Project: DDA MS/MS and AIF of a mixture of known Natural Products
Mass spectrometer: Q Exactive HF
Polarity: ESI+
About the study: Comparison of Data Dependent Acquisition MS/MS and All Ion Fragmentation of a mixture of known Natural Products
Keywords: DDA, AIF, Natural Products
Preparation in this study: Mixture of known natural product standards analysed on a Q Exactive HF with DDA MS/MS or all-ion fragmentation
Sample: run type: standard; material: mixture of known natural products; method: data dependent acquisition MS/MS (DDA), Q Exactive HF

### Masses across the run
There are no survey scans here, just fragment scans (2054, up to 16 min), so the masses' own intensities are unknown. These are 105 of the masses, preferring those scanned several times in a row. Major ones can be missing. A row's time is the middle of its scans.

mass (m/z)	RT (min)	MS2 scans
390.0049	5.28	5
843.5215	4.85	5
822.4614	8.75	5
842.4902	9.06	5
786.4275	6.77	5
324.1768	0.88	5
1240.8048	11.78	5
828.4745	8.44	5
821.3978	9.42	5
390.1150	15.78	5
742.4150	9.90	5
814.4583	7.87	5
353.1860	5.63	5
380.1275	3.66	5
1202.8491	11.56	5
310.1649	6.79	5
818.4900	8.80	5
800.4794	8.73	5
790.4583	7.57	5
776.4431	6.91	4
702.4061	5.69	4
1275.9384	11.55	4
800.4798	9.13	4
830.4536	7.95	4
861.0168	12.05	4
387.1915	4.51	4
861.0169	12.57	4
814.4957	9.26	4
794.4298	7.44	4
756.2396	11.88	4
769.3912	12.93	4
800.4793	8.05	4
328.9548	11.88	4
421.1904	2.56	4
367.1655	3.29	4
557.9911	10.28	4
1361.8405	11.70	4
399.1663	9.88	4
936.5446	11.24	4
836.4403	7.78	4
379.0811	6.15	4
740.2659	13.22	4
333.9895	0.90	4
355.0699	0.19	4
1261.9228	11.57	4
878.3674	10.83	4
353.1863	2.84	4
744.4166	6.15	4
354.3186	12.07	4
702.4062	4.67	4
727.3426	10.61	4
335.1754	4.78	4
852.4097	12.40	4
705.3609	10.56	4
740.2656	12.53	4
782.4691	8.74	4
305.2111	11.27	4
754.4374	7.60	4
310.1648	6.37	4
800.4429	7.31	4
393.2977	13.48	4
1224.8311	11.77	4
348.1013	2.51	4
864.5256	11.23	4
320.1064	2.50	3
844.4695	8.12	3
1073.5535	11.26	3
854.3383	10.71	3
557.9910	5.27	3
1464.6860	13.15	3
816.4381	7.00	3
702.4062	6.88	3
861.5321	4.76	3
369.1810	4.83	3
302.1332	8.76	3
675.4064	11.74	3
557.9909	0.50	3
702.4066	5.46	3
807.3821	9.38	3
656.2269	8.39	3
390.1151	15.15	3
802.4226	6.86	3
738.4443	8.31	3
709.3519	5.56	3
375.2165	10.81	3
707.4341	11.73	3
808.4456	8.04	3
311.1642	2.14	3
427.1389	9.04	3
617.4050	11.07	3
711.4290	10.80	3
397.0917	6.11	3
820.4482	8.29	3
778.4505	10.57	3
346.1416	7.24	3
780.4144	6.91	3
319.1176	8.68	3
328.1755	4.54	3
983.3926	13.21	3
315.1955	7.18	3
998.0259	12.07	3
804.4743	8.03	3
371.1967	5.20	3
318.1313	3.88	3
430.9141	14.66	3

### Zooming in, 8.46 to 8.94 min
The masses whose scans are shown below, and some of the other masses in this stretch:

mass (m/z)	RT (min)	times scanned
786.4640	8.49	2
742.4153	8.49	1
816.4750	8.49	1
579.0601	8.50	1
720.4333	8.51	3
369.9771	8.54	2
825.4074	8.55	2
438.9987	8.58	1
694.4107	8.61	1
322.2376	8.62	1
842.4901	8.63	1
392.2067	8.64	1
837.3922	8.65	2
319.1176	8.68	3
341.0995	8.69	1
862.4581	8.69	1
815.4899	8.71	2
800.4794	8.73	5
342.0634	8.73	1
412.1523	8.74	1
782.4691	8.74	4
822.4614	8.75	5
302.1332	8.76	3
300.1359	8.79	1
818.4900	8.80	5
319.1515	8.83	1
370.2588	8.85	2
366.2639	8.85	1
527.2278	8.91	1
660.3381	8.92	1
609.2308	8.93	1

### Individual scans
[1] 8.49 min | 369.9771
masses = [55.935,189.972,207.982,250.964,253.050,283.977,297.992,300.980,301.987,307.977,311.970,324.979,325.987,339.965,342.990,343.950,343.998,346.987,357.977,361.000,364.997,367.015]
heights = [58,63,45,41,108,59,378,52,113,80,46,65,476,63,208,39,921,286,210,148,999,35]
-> Probably not a sample metabolite as such: iron adduct ion, FeC16H10O7+. (p = 0.57)

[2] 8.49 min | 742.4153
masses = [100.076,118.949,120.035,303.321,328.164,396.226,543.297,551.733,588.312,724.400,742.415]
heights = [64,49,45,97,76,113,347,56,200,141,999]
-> [M+Na]+ of C40H57N5O7; a weak lead is Carfilzomib, CC(C)CC(NC(=O)C(CCc1ccccc1)NC(=O)CN1CCOCC1)C(=O)NC(Cc1ccccc1)C(=O)NC(CC(C)C)C(=O)C1(C)CO1 or something close to it. (p = 0.52). Class: Polypeptides.
Chance of each structure for C40H57N5O7 [M+Na]+: Carfilzomib, CC(C)CC(NC(=O)C(CCc1ccccc1)NC(=O)CN1CCOCC1)C(=O)NC(Cc1ccccc1)C(=O)NC(CC(C)C)C(=O)C1(C)CO1: 0.42; not listed: 0.58

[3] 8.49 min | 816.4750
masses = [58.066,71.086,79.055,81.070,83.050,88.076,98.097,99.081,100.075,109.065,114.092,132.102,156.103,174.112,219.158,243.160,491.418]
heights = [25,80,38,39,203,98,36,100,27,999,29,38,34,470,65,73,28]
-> The ion is C41H70NO15+. (p = 0.99) Class: Carboxylic acids and derivatives.

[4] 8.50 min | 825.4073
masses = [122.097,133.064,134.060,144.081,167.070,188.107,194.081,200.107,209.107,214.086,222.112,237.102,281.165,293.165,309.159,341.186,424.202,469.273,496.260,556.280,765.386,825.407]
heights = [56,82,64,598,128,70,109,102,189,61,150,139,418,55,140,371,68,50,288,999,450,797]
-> Level 3: C46H56N4O10 | [M+H]+ | CCC(=O)CC1CN(C=O)CCc2c([nH]c3ccccc23)C(C(=O)OC)(c2cc3c(cc2OC)N(C)C2C(O)(C(=O)OC)C(OC(C)=O)C4(CC)C=CCN5CCC32C54)C1 or isomer. Class: Alkaloids and derivatives > Plumeran-type alkaloids.

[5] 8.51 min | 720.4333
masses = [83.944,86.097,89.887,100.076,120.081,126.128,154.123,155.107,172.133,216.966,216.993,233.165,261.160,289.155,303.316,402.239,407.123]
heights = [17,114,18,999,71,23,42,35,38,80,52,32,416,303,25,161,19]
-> [M+H]+ of C40H57N5O7; a weak lead is Carfilzomib, CC(C)CC(NC(=O)C(CCc1ccccc1)NC(=O)CN1CCOCC1)C(=O)NC(Cc1ccccc1)C(=O)NC(CC(C)C)C(=O)C1(C)CO1 or something close to it. (p = 0.63) Class: Polypeptides.

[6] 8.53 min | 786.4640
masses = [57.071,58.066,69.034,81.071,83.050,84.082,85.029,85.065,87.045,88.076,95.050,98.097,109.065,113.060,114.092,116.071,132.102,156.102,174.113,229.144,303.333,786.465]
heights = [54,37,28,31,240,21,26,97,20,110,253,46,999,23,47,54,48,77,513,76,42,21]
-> Putatively Turimycin H-5 (C40H67NO14, [M+H]+): C1(OC2CC(C)(O)C(OC(=O)CC(C)C)C(C)O2)C(C)OC(OC2C(CC=O)CC(C)C(O)C=CC=CCC(C)OC(=O)CC(O)C2OC)C(O)C1N(C)C. Belongs to Organic oxygen compounds / Organooxygen compounds.

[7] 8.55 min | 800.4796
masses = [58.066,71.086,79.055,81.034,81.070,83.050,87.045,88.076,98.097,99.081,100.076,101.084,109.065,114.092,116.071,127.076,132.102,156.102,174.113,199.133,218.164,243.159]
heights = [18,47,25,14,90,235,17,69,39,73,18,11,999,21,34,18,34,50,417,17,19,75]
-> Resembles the [M+H]+ spectrum of Turimycin H-5 (COC1C(O)CC(=O)OC(C)CC=CC=CC(O)C(C)CC(CC=O)C1OC1OC(C)C(OC2CC(C)(O)C(OC(=O)CC(C)C)C(C)O2)C(N(C)C)C1O, m/z 786.4634); the precursor differs by +CH2. (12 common, 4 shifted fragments) That gives C41H69NO14 ([M+H]+). Likely change: one more CH2 (methylated form or homolog).

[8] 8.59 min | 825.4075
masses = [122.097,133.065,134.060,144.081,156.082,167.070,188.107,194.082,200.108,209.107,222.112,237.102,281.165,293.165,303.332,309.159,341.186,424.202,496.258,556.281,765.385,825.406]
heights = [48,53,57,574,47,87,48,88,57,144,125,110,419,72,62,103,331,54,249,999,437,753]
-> Level 3: C46H56N4O10 | [M+H]+ | CCC(=O)CC1CN(C=O)CCc2c([nH]c3ccccc23)C(C(=O)OC)(c2cc3c(cc2OC)N(C)C2C(O)(C(=O)OC)C(OC(C)=O)C4(CC)C=CCN5CCC32C54)C1 or isomer. Belongs to Plumeran-type alkaloids.

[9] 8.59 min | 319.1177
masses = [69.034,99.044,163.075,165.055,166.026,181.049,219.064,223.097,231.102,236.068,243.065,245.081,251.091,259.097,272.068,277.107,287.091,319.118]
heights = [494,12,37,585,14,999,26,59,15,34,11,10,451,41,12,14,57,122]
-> [M+H]+ of Dechlorogriseofulvin (C17H18O6); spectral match. COC1=CC(=O)CC(C)C12Oc1cc(OC)cc(OC)c1C2=O. (Organoheterocyclic compounds / Benzofurans)

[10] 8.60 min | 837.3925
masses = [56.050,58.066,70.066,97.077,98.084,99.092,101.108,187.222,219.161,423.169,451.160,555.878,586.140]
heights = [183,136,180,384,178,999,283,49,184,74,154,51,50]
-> Likely formula C43H56N4O13 ([M+H]+, ion C43H57N4O13+). (p = 0.87).
Chance of each structure for C43H56N4O13 [M+H]+: COC1C=COC2(C)Oc3c(C)c(O)c4c(O)c(c(C=NN5CCN(C)CC5)c(O)c4c3C2=O)NC(=O)C(C)=CC=CC(C)(O)C(=O)C(C)C(O)C(C)C(OC(C)=O)C1C: 0.16; not listed: 0.84

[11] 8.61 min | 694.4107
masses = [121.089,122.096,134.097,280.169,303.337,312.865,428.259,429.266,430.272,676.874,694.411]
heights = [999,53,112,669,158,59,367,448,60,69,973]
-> Low-mass fragments fit 134.097 C9H12N+, 122.096 C8H12N+. Candidate ion formulas, none certain: C44H56NO6+, score 0.45. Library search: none.

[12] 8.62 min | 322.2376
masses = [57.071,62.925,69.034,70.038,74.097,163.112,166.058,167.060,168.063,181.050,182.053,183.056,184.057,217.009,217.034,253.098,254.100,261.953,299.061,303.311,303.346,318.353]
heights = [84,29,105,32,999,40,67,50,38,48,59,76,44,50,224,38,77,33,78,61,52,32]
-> Likely formula C19H31NO3 ([M+H]+, ion C19H32NO3+). (p = 0.75).
Chance of each structure for C19H32NO3 [M]+: CC[N+](C)(C)CC1C(=O)OC23C(CCC4(C)OC42)C(C)CCC13: 0.11; not listed: 0.89

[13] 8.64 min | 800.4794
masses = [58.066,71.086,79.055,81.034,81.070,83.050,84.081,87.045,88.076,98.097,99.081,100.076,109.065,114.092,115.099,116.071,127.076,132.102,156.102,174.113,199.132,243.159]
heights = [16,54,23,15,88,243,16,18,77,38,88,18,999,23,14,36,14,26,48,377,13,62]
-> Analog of Turimycin H-5 (COC1C(O)CC(=O)OC(C)CC=CC=CC(O)C(C)CC(CC=O)C1OC1OC(C)C(OC2CC(C)(O)C(OC(=O)CC(C)C)C(C)O2)C(N(C)C)C1O); mass difference +14.0157, +CH2. 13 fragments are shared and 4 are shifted. Likely C41H69NO14, observed as [M+H]+. Probably one more CH2 (methylated form or homolog); the site is not known.

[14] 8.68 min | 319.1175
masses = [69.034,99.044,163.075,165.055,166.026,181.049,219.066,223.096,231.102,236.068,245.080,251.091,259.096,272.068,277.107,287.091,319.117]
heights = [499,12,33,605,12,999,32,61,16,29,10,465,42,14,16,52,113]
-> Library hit: Dechlorogriseofulvin; C17H18O6; [M+H]+; COC1=CC(=O)CC(C)C12Oc1cc(OC)cc(OC)c1C2=O. Belongs to Organoheterocyclic compounds > Benzofurans.

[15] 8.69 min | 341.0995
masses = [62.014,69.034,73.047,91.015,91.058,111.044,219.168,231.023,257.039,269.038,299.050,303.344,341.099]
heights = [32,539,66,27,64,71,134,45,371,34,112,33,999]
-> Comes out with scan 9, and the two masses fit one molecule, C17H18O6, as [M+H]+ there and [M+Na]+ here. That would make the ion C17H18NaO6+.

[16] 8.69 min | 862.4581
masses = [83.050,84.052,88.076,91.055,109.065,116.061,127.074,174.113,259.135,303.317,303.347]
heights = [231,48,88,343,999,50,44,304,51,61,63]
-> The ion is C45H68NO15+. (p = 0.97) Class: Carboxylic acids and derivatives.

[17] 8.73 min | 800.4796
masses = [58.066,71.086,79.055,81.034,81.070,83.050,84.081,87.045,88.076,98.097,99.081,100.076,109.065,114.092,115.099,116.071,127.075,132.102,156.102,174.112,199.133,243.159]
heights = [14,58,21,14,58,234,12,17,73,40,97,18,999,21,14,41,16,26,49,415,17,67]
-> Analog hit: Turimycin H-5 | COC1C(O)CC(=O)OC(C)CC=CC=CC(O)C(C)CC(CC=O)C1OC1OC(C)C(OC2CC(C)(O)C(OC(=O)CC(C)C)C(C)O2)C(N(C)C)C1O | [M+H]+ | delta +14.0157 | +CH2. (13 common, 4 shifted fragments) That gives C41H69NO14 ([M+H]+). Most simply one more CH2 (methylated form or homolog), position undetermined.

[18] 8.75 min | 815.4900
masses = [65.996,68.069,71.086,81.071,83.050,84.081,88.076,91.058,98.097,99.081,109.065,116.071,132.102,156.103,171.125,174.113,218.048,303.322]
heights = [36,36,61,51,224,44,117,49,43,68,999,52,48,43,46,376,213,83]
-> The ion is C41H71N2O14+. (p = 0.96)

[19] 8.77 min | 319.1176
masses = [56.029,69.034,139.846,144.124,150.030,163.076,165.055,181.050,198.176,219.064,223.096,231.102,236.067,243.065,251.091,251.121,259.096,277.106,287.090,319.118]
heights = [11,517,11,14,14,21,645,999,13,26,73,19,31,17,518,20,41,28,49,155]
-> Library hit: Dechlorogriseofulvin; C17H18O6; [M+H]+; COC1=CC(=O)CC(C)C12Oc1cc(OC)cc(OC)c1C2=O. Belongs to Benzofurans.

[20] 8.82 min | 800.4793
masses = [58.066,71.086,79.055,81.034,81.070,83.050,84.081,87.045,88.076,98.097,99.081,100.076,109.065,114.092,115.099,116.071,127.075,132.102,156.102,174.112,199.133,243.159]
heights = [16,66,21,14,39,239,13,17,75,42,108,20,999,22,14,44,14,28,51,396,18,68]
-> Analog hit: Turimycin H-5 | COC1C(O)CC(=O)OC(C)CC=CC=CC(O)C(C)CC(CC=O)C1OC1OC(C)C(OC2CC(C)(O)C(OC(=O)CC(C)C)C(C)O2)C(N(C)C)C1O | [M+H]+ | delta +14.0157 | +CH2. (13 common, 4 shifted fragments) Ion C41H70NO14+, neutral C41H69NO14. Most simply one more CH2 (methylated form or homolog), position undetermined.

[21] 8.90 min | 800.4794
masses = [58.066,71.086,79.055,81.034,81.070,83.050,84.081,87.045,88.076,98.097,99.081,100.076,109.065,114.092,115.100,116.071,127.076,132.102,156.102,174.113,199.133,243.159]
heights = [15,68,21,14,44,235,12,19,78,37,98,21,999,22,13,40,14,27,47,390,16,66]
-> Level 3: related to the [M+H]+ ion of Turimycin H-5, COC1C(O)CC(=O)OC(C)CC=CC=CC(O)C(C)CC(CC=O)C1OC1OC(C)C(OC2CC(C)(O)C(OC(=O)CC(C)C)C(C)O2)C(N(C)C)C1O, with +CH2 (+14.0157 Da). (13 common, 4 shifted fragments) Ion C41H70NO14+, neutral C41H69NO14. Probably one more CH2 (methylated form or homolog); the site is not known.

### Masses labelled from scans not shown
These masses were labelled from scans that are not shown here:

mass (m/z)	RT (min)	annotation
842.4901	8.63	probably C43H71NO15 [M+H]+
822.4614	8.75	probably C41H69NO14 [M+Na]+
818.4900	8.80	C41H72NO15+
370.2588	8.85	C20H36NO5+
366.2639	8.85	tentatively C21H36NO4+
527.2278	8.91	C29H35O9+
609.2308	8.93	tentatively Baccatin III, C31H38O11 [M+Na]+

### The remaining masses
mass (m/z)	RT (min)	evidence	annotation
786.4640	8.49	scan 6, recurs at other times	putatively Turimycin H-5, C40H67NO14 [M+H]+ (perhaps background, or a peak's tail)
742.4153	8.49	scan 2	tentatively Carfilzomib or an isomer, C40H57N5O7 [M+Na]+
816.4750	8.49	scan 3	C41H70NO15+
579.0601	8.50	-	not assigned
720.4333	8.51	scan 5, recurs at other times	tentatively Carfilzomib or an isomer, C40H57N5O7 [M+H]+ (perhaps background, or a peak's tail)
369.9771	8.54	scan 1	probably an iron adduct ion
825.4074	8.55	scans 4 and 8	tentatively CCC(=O)CC1CN(C=O)CCc2c([nH]c3ccccc23)C(C(=O)OC)(c2cc3c(cc2OC)N(C)C2C(O)(C(=O)OC)C(OC(C)=O)C4(CC)C=CCN5CCC32C54)C1 or an isomer, C46H56N4O10 [M+H]+
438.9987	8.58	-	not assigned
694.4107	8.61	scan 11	not assigned
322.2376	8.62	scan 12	probably C19H31NO3 [M+H]+
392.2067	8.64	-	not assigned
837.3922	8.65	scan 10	probably C43H56N4O13 [M+H]+
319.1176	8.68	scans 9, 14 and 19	putatively Dechlorogriseofulvin, C17H18O6 [M+H]+
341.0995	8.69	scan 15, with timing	probably [M+Na]+ of the molecule that gives 319.1176 (putatively Dechlorogriseofulvin)
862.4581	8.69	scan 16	C45H68NO15+
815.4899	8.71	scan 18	C41H71N2O14+
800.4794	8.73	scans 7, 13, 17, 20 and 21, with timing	probably [M+H]+ of the molecule that gives 822.4614 (C41H69NO14)
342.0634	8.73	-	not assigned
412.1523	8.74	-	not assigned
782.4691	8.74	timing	probably [M+H-H2O]+ of the molecule that gives 822.4614 (C41H69NO14)
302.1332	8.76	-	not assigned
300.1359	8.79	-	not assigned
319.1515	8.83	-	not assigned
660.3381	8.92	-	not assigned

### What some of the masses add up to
- At 8.68 min, 2 masses probably come from one molecule, putatively Dechlorogriseofulvin (C17H18O6): 319.1176 [M+H]+ and 341.0995 [M+Na]+.
- At 8.75 min, 3 masses probably come from one molecule, C41H69NO14: 822.4614 [M+Na]+, 800.4794 [M+H]+ and 782.4691 [M+H-H2O]+.